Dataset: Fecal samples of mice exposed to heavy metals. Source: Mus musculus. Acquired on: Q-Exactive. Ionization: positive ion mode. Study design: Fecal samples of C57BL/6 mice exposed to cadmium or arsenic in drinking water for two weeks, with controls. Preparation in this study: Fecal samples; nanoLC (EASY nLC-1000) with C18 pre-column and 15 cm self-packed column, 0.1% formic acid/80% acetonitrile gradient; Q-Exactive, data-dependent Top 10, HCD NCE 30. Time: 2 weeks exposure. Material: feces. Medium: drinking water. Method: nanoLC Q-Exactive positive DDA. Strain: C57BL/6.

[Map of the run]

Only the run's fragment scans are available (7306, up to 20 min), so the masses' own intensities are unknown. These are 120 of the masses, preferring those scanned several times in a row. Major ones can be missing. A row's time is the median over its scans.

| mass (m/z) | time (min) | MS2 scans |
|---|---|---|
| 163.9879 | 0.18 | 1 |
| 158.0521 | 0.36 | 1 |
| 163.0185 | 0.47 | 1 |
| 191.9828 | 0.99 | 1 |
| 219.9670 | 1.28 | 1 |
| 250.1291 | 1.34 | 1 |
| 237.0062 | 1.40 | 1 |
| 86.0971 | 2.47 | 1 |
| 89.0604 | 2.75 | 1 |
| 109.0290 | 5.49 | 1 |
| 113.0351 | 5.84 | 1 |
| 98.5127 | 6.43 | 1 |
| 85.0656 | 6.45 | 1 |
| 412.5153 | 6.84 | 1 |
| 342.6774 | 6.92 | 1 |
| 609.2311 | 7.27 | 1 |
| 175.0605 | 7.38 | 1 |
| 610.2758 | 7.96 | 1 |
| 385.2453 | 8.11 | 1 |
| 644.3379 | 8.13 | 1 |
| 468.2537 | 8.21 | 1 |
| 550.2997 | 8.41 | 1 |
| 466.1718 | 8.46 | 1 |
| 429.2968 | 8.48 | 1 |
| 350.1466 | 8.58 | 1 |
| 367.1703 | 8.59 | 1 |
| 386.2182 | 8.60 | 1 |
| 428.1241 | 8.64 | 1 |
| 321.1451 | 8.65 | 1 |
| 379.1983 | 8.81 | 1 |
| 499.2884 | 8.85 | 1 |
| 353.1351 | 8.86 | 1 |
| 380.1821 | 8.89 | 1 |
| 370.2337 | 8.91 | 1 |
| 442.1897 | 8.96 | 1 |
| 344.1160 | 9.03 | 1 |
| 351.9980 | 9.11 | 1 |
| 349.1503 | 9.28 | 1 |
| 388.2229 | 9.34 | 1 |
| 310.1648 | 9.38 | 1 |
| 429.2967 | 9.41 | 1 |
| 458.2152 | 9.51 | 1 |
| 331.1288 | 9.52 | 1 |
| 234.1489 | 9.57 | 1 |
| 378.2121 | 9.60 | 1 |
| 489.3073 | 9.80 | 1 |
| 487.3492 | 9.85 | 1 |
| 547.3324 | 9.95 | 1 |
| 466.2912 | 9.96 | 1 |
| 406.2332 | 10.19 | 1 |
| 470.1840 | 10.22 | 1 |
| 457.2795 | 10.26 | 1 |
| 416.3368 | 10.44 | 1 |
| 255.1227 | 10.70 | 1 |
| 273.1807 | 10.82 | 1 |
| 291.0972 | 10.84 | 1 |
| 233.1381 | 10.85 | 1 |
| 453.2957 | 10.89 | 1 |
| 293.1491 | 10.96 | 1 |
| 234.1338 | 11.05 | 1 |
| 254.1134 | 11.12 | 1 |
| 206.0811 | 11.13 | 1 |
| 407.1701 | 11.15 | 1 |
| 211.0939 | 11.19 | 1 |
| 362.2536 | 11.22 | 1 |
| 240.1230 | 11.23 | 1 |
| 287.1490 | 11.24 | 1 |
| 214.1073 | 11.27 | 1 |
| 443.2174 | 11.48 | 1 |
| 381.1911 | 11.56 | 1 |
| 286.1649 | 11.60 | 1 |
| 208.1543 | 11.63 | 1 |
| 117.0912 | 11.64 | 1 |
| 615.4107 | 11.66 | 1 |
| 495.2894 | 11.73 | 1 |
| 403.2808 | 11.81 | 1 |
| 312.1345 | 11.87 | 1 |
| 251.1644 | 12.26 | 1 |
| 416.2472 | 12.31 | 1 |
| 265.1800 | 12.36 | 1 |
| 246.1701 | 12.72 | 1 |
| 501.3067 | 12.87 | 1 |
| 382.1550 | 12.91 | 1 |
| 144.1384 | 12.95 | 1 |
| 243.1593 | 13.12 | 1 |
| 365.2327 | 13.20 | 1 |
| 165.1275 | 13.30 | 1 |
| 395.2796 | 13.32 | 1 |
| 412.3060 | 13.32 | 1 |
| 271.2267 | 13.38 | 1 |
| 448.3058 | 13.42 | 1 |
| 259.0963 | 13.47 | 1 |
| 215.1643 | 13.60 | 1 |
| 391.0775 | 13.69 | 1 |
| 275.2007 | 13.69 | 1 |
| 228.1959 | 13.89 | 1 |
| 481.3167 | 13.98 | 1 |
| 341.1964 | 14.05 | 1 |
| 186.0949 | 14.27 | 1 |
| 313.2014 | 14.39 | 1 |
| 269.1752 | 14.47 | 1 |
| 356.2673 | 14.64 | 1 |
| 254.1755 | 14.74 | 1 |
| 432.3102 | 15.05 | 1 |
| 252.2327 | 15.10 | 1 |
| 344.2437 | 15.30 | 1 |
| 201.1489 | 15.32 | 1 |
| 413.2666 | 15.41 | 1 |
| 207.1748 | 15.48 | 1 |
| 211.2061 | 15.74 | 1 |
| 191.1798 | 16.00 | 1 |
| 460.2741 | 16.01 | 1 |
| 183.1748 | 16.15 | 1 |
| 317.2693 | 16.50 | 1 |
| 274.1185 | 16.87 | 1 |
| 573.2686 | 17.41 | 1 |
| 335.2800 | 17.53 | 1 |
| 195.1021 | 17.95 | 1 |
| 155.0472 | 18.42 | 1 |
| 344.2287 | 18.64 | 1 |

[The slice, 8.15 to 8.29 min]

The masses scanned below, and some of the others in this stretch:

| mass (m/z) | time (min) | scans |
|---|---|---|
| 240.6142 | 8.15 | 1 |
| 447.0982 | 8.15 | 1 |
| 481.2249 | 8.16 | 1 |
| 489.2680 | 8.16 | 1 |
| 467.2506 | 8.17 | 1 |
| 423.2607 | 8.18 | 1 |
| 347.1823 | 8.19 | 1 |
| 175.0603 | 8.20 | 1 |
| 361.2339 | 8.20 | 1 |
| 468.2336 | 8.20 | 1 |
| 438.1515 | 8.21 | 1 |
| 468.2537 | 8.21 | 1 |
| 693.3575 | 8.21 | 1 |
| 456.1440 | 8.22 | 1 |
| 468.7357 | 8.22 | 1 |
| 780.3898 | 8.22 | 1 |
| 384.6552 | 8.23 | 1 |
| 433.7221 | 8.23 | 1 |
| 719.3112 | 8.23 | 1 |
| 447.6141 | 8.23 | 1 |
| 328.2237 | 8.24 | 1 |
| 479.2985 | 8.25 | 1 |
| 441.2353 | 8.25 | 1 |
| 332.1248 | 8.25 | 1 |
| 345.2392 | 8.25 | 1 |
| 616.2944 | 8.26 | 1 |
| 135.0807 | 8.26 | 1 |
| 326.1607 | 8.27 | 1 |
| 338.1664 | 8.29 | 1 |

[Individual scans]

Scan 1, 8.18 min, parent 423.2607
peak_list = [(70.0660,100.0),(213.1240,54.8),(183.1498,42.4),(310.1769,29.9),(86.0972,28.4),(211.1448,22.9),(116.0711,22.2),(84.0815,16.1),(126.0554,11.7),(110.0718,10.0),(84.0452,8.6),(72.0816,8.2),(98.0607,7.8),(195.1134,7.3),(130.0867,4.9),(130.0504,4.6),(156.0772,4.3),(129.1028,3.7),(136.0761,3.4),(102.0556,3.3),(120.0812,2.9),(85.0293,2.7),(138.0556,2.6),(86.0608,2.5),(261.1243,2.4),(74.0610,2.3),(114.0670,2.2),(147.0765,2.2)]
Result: Likely formula C21H34N4O5 ([M+H]+, ion C21H35N4O5+).
Peak assignments:
  70.0660 C4H8N+
  72.0816 C4H10N+
  84.0452 C4H6NO+
  84.0815 C5H10N+
  86.0972 C5H12N+
  98.0607 C5H8NO+
  110.0718 C5H8N3+
  116.0711 C5H10NO2+
  126.0554 C6H8NO2+
  130.0504 C5H8NO3+
  130.0867 C6H12NO2+
  156.0772 C6H10N3O2+
  183.1498 C10H19N2O+
  195.1134 C10H15N2O2+
  211.1448 C11H19N2O2+
  213.1240 C10H17N2O3+
  310.1769 C15H24N3O4+
Structure candidates for C21H34N4O5 [M+H]+, most likely first:
  CC(C)CC(N)C(=O)N1CCCC1C(=O)N1CCCC1C(=O)N1CCCC1C(=O)O (in silico) (0.12)
  CCC(C)C(N)C(=O)N1CCCC1C(=O)N1CCCC1C(=O)N1CCCC1C(=O)O (in silico) (0.09)
  not listed (0.79)

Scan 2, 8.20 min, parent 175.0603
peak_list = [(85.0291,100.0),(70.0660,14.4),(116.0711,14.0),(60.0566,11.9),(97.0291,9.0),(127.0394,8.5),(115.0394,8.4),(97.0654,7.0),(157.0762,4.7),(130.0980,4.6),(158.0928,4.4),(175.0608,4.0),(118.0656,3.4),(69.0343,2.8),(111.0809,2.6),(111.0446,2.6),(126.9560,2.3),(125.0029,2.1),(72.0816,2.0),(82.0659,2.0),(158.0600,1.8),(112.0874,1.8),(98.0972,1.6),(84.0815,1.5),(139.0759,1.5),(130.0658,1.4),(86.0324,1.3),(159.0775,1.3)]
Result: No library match. Formula: undetermined. Low-mass fragments fit 115.0394 C5H7O3+, 97.0654 C6H9O+, 97.0291 C5H5O2+, 85.0291 C4H5O2+, 70.0660 C4H8N+.

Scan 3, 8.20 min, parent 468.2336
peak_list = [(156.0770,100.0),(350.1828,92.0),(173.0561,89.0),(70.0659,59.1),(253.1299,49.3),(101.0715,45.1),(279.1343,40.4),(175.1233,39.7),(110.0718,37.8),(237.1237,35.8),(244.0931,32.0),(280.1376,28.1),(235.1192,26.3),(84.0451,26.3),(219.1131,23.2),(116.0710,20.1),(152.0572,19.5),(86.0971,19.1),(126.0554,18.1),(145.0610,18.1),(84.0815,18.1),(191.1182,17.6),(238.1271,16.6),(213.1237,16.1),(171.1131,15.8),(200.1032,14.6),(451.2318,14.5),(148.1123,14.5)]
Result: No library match. Candidate ion formulas, none certain: C22H34N3O8+ 0.11. Low-mass fragments fit 173.0561 C6H9N2O4+, 156.0770 C6H10N3O2+, 148.1123 C10H14N+, 145.0610 C5H9N2O3+, 116.0710 C5H10NO2+, 101.0715 C4H9N2O+, 86.0971 C5H12N+, 84.0815 C5H10N+, 84.0451 C4H6NO+, 70.0659 C4H8N+.

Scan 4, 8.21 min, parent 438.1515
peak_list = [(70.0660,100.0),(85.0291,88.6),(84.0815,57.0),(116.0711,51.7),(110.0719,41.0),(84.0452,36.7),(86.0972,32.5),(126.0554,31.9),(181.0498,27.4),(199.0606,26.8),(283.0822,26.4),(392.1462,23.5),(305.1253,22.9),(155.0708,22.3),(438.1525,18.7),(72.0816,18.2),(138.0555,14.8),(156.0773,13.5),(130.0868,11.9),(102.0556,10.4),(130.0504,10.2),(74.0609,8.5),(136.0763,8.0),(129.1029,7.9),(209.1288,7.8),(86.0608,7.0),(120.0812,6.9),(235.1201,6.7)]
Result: Tentative composition C20H20N7O5+. Another ion of the same compound would help confirm this.
Peak assignments:
  70.0660 C4H8N+
  72.0816 C4H10N+
  74.0609 C3H8NO+
  84.0452 C4H6NO+
  84.0815 C5H10N+
  85.0291 C4H5O2+
  86.0608 C4H8NO+
  86.0972 C5H12N+
  102.0556 C4H8NO2+
  110.0719 C5H8N3+
  116.0711 C5H10NO2+
  120.0812 C8H10N+
  126.0554 C6H8NO2+
  129.1029 C6H13N2O+
  130.0504 C5H8NO3+
  130.0868 C6H12NO2+
  136.0763 C8H10NO+
  138.0555 C7H8NO2+
  155.0708 C8H11O3+
  156.0773 C6H10N3O2+
  181.0498 C9H9O4+
  199.0606 C9H11O5+
  235.1201 C11H15N4O2+
  305.1253 C14H17N4O4+
  392.1462 C19H18N7O3+ loss of CH2O2
  438.1525 precursor

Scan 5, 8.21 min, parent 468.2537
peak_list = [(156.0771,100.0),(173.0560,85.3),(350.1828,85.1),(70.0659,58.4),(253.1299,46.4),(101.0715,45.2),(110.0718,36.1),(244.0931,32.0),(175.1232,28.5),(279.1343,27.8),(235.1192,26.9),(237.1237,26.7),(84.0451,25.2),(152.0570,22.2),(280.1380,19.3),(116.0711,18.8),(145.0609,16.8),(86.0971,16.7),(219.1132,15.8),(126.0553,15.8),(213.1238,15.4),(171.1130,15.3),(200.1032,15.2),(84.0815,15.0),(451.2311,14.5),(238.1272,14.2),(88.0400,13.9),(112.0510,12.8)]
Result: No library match. Formula: undetermined. Low-mass fragments fit 173.0560 C6H9N2O4+, 156.0771 C6H10N3O2+, 145.0609 C5H9N2O3+, 116.0711 C5H10NO2+, 101.0715 C4H9N2O+, 88.0400 C3H6NO2+, 86.0971 C5H12N+, 84.0815 C5H10N+, 84.0451 C4H6NO+, 70.0659 C4H8N+.

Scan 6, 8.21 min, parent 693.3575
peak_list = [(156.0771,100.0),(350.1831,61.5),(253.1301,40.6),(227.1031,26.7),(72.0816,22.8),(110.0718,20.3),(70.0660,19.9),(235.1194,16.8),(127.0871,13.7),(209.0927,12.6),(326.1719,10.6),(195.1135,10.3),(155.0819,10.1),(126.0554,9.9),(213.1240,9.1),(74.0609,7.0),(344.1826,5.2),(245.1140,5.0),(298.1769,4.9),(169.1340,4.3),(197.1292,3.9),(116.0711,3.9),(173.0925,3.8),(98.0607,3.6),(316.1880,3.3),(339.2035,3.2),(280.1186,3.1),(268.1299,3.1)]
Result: Tentative composition C31H49N8O10+.
Peak assignments:
  70.0660 C4H8N+
  72.0816 C4H10N+
  74.0609 C3H8NO+
  110.0718 C5H8N3+
  126.0554 C6H8NO2+
  127.0871 C6H11N2O+
  155.0819 C7H11N2O2+
  156.0771 C6H10N3O2+
  169.1340 C9H17N2O+
  195.1135 C10H15N2O2+
  209.0927 C10H13N2O3+
  213.1240 C10H17N2O3+
  227.1031 C10H15N2O4+
  245.1140 C10H17N2O5+
  298.1769 C14H24N3O4+

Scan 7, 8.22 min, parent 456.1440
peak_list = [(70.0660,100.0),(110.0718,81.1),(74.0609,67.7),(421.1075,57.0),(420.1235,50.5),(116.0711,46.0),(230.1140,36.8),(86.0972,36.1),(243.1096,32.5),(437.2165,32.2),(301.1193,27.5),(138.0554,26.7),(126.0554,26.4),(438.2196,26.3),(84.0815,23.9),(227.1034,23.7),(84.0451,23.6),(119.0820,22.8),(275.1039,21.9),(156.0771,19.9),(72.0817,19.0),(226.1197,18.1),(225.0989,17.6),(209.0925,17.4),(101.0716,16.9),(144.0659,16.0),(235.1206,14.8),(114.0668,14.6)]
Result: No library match. Candidate ion formulas, none certain: C19H26N3O8S+ 0.19. Losses from the precursor: H2O + NH3 to 421.1075, 2 H2O to 420.1235. Low-mass fragments fit 156.0771 C6H10N3O2+, 144.0659 C6H10NO3+, 119.0820 C4H11N2O2+, 116.0711 C5H10NO2+, 101.0716 C4H9N2O+, 86.0972 C5H12N+, 84.0815 C5H10N+, 84.0451 C4H6NO+, 74.0609 C3H8NO+, 72.0817 C4H10N+, 70.0660 C4H8N+.

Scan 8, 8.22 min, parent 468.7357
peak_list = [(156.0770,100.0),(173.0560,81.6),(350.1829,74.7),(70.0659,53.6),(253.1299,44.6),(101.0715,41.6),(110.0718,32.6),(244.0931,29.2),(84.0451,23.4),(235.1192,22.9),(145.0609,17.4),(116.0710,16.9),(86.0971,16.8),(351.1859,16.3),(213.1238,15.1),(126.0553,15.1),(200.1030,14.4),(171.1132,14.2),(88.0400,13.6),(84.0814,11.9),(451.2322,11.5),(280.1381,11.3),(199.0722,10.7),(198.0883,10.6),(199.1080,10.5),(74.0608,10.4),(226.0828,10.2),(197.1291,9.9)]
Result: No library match. Formula: undetermined. Low-mass fragments fit 173.0560 C6H9N2O4+, 156.0770 C6H10N3O2+, 145.0609 C5H9N2O3+, 116.0710 C5H10NO2+, 101.0715 C4H9N2O+, 88.0400 C3H6NO2+, 86.0971 C5H12N+, 84.0814 C5H10N+, 84.0451 C4H6NO+, 74.0608 C3H8NO+, 70.0659 C4H8N+.

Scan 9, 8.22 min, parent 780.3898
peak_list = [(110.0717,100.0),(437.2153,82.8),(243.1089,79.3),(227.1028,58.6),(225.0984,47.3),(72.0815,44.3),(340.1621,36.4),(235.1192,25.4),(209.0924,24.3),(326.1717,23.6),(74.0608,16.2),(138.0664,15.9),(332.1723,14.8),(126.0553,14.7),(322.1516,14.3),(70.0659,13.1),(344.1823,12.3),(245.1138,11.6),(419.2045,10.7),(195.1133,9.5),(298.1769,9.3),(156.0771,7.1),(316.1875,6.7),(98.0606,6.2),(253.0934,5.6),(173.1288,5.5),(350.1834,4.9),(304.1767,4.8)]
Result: Tentative composition C34H54N9O12+.
Peak assignments:
  70.0659 C4H8N+
  72.0815 C4H10N+
  74.0608 C3H8NO+
  98.0606 C5H8NO+
  110.0717 C5H8N3+
  126.0553 C6H8NO2+
  138.0664 C6H8N3O+
  156.0771 C6H10N3O2+
  173.1288 C8H17N2O2+
  195.1133 C10H15N2O2+
  209.0924 C10H13N2O3+
  227.1028 C10H15N2O4+
  298.1769 C14H24N3O4+
  316.1875 C14H26N3O5+
Structure candidates for C34H53N9O12 [M+H]+, most likely first:
  CC(=O)NC(C(=O)NC(C(=O)NC(C(=O)N1CCCC1C(=O)N1CCCC1C(=O)NC(Cc1cnc[nH]1)C(=O)NC(CO)C(=O)O)C(C)C)C(C)O)C(C)O (in silico) (0.16)
  not listed (0.84)

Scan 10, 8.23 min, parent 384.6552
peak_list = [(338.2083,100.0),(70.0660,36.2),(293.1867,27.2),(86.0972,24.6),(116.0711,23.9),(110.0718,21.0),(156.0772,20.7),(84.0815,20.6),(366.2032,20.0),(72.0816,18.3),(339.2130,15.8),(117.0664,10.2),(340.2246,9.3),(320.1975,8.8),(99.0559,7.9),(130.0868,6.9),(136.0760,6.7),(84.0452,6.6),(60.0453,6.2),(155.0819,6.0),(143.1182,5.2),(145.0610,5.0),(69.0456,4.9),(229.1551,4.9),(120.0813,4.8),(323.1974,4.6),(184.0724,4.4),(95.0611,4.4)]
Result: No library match. Formula: undetermined. Low-mass fragments fit 156.0772 C6H10N3O2+, 117.0664 C4H9N2O2+, 116.0711 C5H10NO2+, 99.0559 C4H7N2O+, 86.0972 C5H12N+, 84.0815 C5H10N+, 84.0452 C4H6NO+, 72.0816 C4H10N+, 70.0660 C4H8N+, 60.0453 C2H6NO+.

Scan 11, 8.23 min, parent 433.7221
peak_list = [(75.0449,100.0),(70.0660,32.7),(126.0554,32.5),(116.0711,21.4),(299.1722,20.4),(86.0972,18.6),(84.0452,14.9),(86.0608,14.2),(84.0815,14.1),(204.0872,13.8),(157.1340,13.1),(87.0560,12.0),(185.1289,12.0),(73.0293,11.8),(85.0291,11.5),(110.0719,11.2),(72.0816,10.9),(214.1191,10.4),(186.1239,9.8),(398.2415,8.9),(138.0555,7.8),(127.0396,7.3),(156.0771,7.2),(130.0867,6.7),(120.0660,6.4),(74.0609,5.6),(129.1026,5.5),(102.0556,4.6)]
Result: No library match. Formula: undetermined. Low-mass fragments fit 156.0771 C6H10N3O2+, 120.0660 C4H10NO3+, 116.0711 C5H10NO2+, 87.0560 C3H7N2O+, 86.0972 C5H12N+, 86.0608 C4H8NO+, 85.0291 C4H5O2+, 84.0815 C5H10N+, 84.0452 C4H6NO+, 75.0449 C3H7O2+, 74.0609 C3H8NO+, 73.0293 C3H5O2+, 72.0816 C4H10N+, 70.0660 C4H8N+.

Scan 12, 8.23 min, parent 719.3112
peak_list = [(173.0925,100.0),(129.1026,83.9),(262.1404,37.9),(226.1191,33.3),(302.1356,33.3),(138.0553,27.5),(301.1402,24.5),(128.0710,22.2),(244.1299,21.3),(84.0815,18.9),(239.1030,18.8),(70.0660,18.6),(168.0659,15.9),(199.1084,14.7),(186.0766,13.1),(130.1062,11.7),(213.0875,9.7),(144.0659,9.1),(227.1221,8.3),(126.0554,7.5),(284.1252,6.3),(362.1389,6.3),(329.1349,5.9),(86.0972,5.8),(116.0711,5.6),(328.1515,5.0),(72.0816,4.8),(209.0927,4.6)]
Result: Likely formula C29H46N6O15 ([M+H]+, ion C29H47N6O15+). Class: Carboxylic acids and derivatives.
Peak assignments:
  70.0660 C4H8N+
  72.0816 C4H10N+
  84.0815 C5H10N+
  86.0972 C5H12N+
  116.0711 C5H10NO2+
  126.0554 C6H8NO2+
  128.0710 C6H10NO2+
  129.1026 C6H13N2O+
  138.0553 C7H8NO2+
  144.0659 C6H10NO3+
  168.0659 C8H10NO3+
  173.0925 C7H13N2O3+
  186.0766 C8H12NO4+
  199.1084 C9H15N2O3+
  209.0927 C10H13N2O3+
  213.0875 C9H13N2O4+
  226.1191 C10H16N3O3+
  239.1030 C11H15N2O4+
  244.1299 C10H18N3O4+
  262.1404 C10H20N3O5+
  284.1252 C12H18N3O5+
  302.1356 C12H20N3O6+
  328.1515 C14H22N3O6+
Structure candidates, most likely first:
  CC(=O)NC1C(O)OC(CO)C(O)C1OC(C)C(=O)NC(C)C(=O)NC(CCC(=O)NC(CCCC(N)C(=O)O)C(=O)NC(C)C(=O)O)C(=O)O as [M+H-H2O]+ (0.06)
  CC(=O)NC1C2OCC(O2)C(O)C1OC(C)C(=O)NC(C)C(=O)NC(CCC(=O)NC(CCCC(N)C(=O)O)C(=O)NC(C)C(=O)O)C(=O)O as [M+H]+ (in silico) (0.06)
  CC(=O)NC1C2OCC(O2)C(O)C1OC(C)C(=O)NC(C)C(=O)NC(CCC(=O)O)C(=O)NC(CCCC(N)C(=O)O)C(=O)NC(C)C(=O)O as [M+H]+ (0.03)
  not listed (0.85)

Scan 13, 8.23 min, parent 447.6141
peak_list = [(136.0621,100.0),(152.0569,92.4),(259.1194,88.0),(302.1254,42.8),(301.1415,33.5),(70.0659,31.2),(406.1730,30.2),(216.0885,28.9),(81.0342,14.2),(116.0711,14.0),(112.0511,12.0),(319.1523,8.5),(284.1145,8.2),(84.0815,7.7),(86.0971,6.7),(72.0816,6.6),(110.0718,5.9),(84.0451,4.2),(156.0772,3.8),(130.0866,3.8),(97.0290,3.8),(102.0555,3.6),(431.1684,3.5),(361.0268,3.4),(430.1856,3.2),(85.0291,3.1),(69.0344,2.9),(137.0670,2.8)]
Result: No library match. Formula: undetermined. Low-mass fragments fit 116.0711 C5H10NO2+, 86.0971 C5H12N+, 84.0815 C5H10N+, 81.0342 C5H5O+, 72.0816 C4H10N+, 70.0659 C4H8N+.

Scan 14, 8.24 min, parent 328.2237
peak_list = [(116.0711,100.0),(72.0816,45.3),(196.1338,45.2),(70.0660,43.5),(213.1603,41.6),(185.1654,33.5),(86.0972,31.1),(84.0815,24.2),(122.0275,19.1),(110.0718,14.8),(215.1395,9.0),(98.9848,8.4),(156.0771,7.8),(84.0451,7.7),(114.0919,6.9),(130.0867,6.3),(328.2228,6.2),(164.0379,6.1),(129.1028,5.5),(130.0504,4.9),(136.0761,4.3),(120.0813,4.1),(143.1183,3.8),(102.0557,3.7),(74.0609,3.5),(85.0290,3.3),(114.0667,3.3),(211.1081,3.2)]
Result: Likely formula C16H29N3O4 ([M+H]+, ion C16H30N3O4+).
Peak assignments:
  70.0660 C4H8N+
  72.0816 C4H10N+
  84.0451 C4H6NO+
  84.0815 C5H10N+
  86.0972 C5H12N+
  110.0718 C5H8N3+
  114.0919 C6H12NO+
  116.0711 C5H10NO2+
  120.0813 C8H10N+
  129.1028 C6H13N2O+
  130.0504 C5H8NO3+
  130.0867 C6H12NO2+
  136.0761 C8H10NO+
  156.0771 C6H10N3O2+
  185.1654 C10H21N2O+
  196.1338 C11H18NO2+
  213.1603 C11H21N2O2+
  215.1395 C10H19N2O3+
  328.2228 precursor

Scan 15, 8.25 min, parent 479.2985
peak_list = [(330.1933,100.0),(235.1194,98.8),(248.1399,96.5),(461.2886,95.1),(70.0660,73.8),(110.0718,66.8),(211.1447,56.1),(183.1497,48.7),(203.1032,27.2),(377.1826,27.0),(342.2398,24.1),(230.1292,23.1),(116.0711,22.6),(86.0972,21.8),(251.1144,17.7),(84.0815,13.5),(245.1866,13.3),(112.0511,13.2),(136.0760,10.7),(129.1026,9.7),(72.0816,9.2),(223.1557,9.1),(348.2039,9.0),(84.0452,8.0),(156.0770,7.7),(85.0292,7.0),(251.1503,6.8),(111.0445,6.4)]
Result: Likely formula C23H38N6O5 ([M+H]+, ion C23H39N6O5+). Class: Polypeptides.
Peak assignments:
  70.0660 C4H8N+
  72.0816 C4H10N+
  84.0452 C4H6NO+
  84.0815 C5H10N+
  85.0292 C4H5O2+
  86.0972 C5H12N+
  110.0718 C5H8N3+
  111.0445 C6H7O2+
  112.0511 C4H6N3O+
  116.0711 C5H10NO2+
  129.1026 C6H13N2O+
  136.0760 C8H10NO+
  156.0770 C6H10N3O2+
  183.1497 C10H19N2O+
  203.1032 C8H15N2O4+
  211.1447 C11H19N2O2+
  230.1292 C13H16N3O+
  235.1194 C11H15N4O2+
  245.1866 C12H25N2O3+
  248.1399 C13H18N3O2+
  251.1144 C11H15N4O3+
  251.1503 C12H19N4O2+
  330.1933 C17H24N5O2+
  342.2398 C17H32N3O4+
  348.2039 C17H26N5O3+
  377.1826 C18H25N4O5+
  461.2886 C23H37N6O4+ loss of H2O

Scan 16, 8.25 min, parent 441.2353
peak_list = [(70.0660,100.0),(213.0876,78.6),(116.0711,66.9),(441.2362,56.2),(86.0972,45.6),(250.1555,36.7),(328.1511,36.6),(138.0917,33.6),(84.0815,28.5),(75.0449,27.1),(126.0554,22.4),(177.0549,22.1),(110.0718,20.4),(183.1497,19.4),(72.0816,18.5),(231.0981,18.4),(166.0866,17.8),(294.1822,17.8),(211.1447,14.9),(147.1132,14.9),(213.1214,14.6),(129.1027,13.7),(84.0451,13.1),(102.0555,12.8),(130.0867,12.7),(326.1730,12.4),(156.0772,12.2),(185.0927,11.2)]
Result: Likely formula C20H32N4O7 ([M+H]+, ion C20H33N4O7+).
Peak assignments:
  70.0660 C4H8N+
  72.0816 C4H10N+
  75.0449 C3H7O2+
  84.0451 C4H6NO+
  84.0815 C5H10N+
  86.0972 C5H12N+
  102.0555 C4H8NO2+
  110.0718 C5H8N3+
  116.0711 C5H10NO2+
  126.0554 C6H8NO2+
  129.1027 C6H13N2O+
  130.0867 C6H12NO2+
  138.0917 C8H12NO+
  147.1132 C6H15N2O2+
  156.0772 C6H10N3O2+
  166.0866 C9H12NO2+
  177.0549 C10H9O3+
  183.1497 C10H19N2O+
  185.0927 C8H13N2O3+
  211.1447 C11H19N2O2+
  213.0876 C9H13N2O4+
  213.1214 C5H17N4O5+
  231.0981 C9H15N2O5+
  250.1555 C13H20N3O2+
  294.1822 C15H24N3O3+
  326.1730 C15H24N3O5+
  328.1511 C14H22N3O6+
  441.2362 precursor

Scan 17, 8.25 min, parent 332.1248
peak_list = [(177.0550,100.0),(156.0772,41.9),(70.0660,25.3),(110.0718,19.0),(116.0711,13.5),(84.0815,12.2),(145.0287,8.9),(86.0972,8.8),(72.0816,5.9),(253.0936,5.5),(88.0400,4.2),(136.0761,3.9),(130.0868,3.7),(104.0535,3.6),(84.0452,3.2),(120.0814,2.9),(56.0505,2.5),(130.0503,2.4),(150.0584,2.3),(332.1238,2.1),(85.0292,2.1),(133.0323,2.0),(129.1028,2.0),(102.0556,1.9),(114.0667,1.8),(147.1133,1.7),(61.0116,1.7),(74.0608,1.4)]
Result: Likely formula C16H17N3O5 ([M+H]+, ion C16H18N3O5+).
Peak assignments:
  70.0660 C4H8N+
  72.0816 C4H10N+
  84.0815 C5H10N+
  86.0972 C5H12N+
  88.0400 C3H6NO2+
  110.0718 C5H8N3+
  116.0711 C5H10NO2+
  145.0287 C9H5O2+
  156.0772 C6H10N3O2+
  177.0550 C10H9O3+
  332.1238 precursor
Structure candidates for C16H17N3O5 [M+H]+, most likely first:
  COc1cc(C=CC(=O)NC(Cc2cnc[nH]2)C(=O)O)ccc1O (in silico) (0.18)
  not listed (0.82)

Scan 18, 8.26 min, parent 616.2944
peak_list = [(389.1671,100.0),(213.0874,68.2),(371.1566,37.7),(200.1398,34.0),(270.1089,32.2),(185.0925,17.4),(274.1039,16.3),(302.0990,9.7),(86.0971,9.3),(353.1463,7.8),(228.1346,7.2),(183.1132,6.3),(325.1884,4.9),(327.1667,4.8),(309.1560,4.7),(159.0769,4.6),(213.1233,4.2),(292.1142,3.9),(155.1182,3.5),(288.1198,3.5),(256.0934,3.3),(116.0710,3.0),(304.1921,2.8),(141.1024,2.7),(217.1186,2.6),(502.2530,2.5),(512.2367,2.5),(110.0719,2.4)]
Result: Likely formula C25H41N7O11 ([M+H]+, ion C25H42N7O11+). This scan alone may not settle the call.
Peak assignments:
  86.0971 C5H12N+
  159.0769 C6H11N2O3+
  183.1132 C9H15N2O2+
  185.0925 C8H13N2O3+
  200.1398 C9H18N3O2+
  213.0874 C9H13N2O4+
  213.1233 C10H17N2O3+
  228.1346 C10H18N3O3+
  270.1089 C11H16N3O5+
  274.1039 C10H16N3O6+

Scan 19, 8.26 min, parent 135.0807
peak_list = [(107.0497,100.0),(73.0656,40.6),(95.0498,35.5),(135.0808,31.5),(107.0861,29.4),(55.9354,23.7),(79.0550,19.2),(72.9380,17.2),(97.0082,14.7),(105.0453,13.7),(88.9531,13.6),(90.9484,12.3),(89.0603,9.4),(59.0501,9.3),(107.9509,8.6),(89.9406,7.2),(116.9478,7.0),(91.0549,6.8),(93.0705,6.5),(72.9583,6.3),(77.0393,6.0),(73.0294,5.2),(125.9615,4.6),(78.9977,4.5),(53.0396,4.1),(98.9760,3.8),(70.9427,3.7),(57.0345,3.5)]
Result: Ion formula C9H11O+; adduct and structure open.
Peak assignments:
  53.0396 C4H5+ loss of C5H6O
  59.0501 C3H7O+ loss of C6H4
  77.0393 C6H5+ loss of C3H6O
  79.0550 C6H7+ loss of C3H4O
  91.0549 C7H7+ loss of C2H4O
  93.0705 C7H9+ loss of C2H2O
  95.0498 C6H7O+ loss of C3H4
  107.0497 C7H7O+ loss of C2H4
  107.0861 C8H11+ loss of CO
  135.0808 precursor

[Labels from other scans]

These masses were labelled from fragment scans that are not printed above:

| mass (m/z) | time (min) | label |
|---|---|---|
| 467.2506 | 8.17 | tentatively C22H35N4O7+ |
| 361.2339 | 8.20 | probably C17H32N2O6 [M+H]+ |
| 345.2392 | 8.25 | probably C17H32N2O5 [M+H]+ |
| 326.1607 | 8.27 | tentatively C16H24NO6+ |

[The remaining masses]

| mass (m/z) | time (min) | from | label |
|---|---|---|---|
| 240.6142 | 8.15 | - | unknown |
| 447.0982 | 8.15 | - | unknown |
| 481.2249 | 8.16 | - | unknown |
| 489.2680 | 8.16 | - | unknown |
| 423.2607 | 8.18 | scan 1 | probably C21H34N4O5 [M+H]+ |
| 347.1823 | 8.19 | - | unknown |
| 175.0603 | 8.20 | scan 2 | unknown |
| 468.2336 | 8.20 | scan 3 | unknown |
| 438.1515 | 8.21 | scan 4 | tentatively C20H20N7O5+ |
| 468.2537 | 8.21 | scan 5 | unknown |
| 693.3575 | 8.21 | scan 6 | tentatively C31H49N8O10+ |
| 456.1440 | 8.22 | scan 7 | unknown |
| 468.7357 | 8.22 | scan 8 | unknown |
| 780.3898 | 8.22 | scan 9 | tentatively C34H54N9O12+ |
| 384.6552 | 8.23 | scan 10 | unknown |
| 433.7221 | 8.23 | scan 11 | unknown |
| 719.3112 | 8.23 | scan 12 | probably C29H46N6O15 [M+H]+ |
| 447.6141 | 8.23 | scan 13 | unknown |
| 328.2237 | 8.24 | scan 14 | probably C16H29N3O4 [M+H]+ |
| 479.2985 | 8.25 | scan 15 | probably C23H38N6O5 [M+H]+ |
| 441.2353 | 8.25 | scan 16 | probably C20H32N4O7 [M+H]+ |
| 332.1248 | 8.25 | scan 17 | probably C16H17N3O5 [M+H]+ |
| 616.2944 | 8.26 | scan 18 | probably C25H41N7O11 [M+H]+ |
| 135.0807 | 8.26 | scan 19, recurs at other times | C9H11O+ (perhaps background, or a peak's tail) |
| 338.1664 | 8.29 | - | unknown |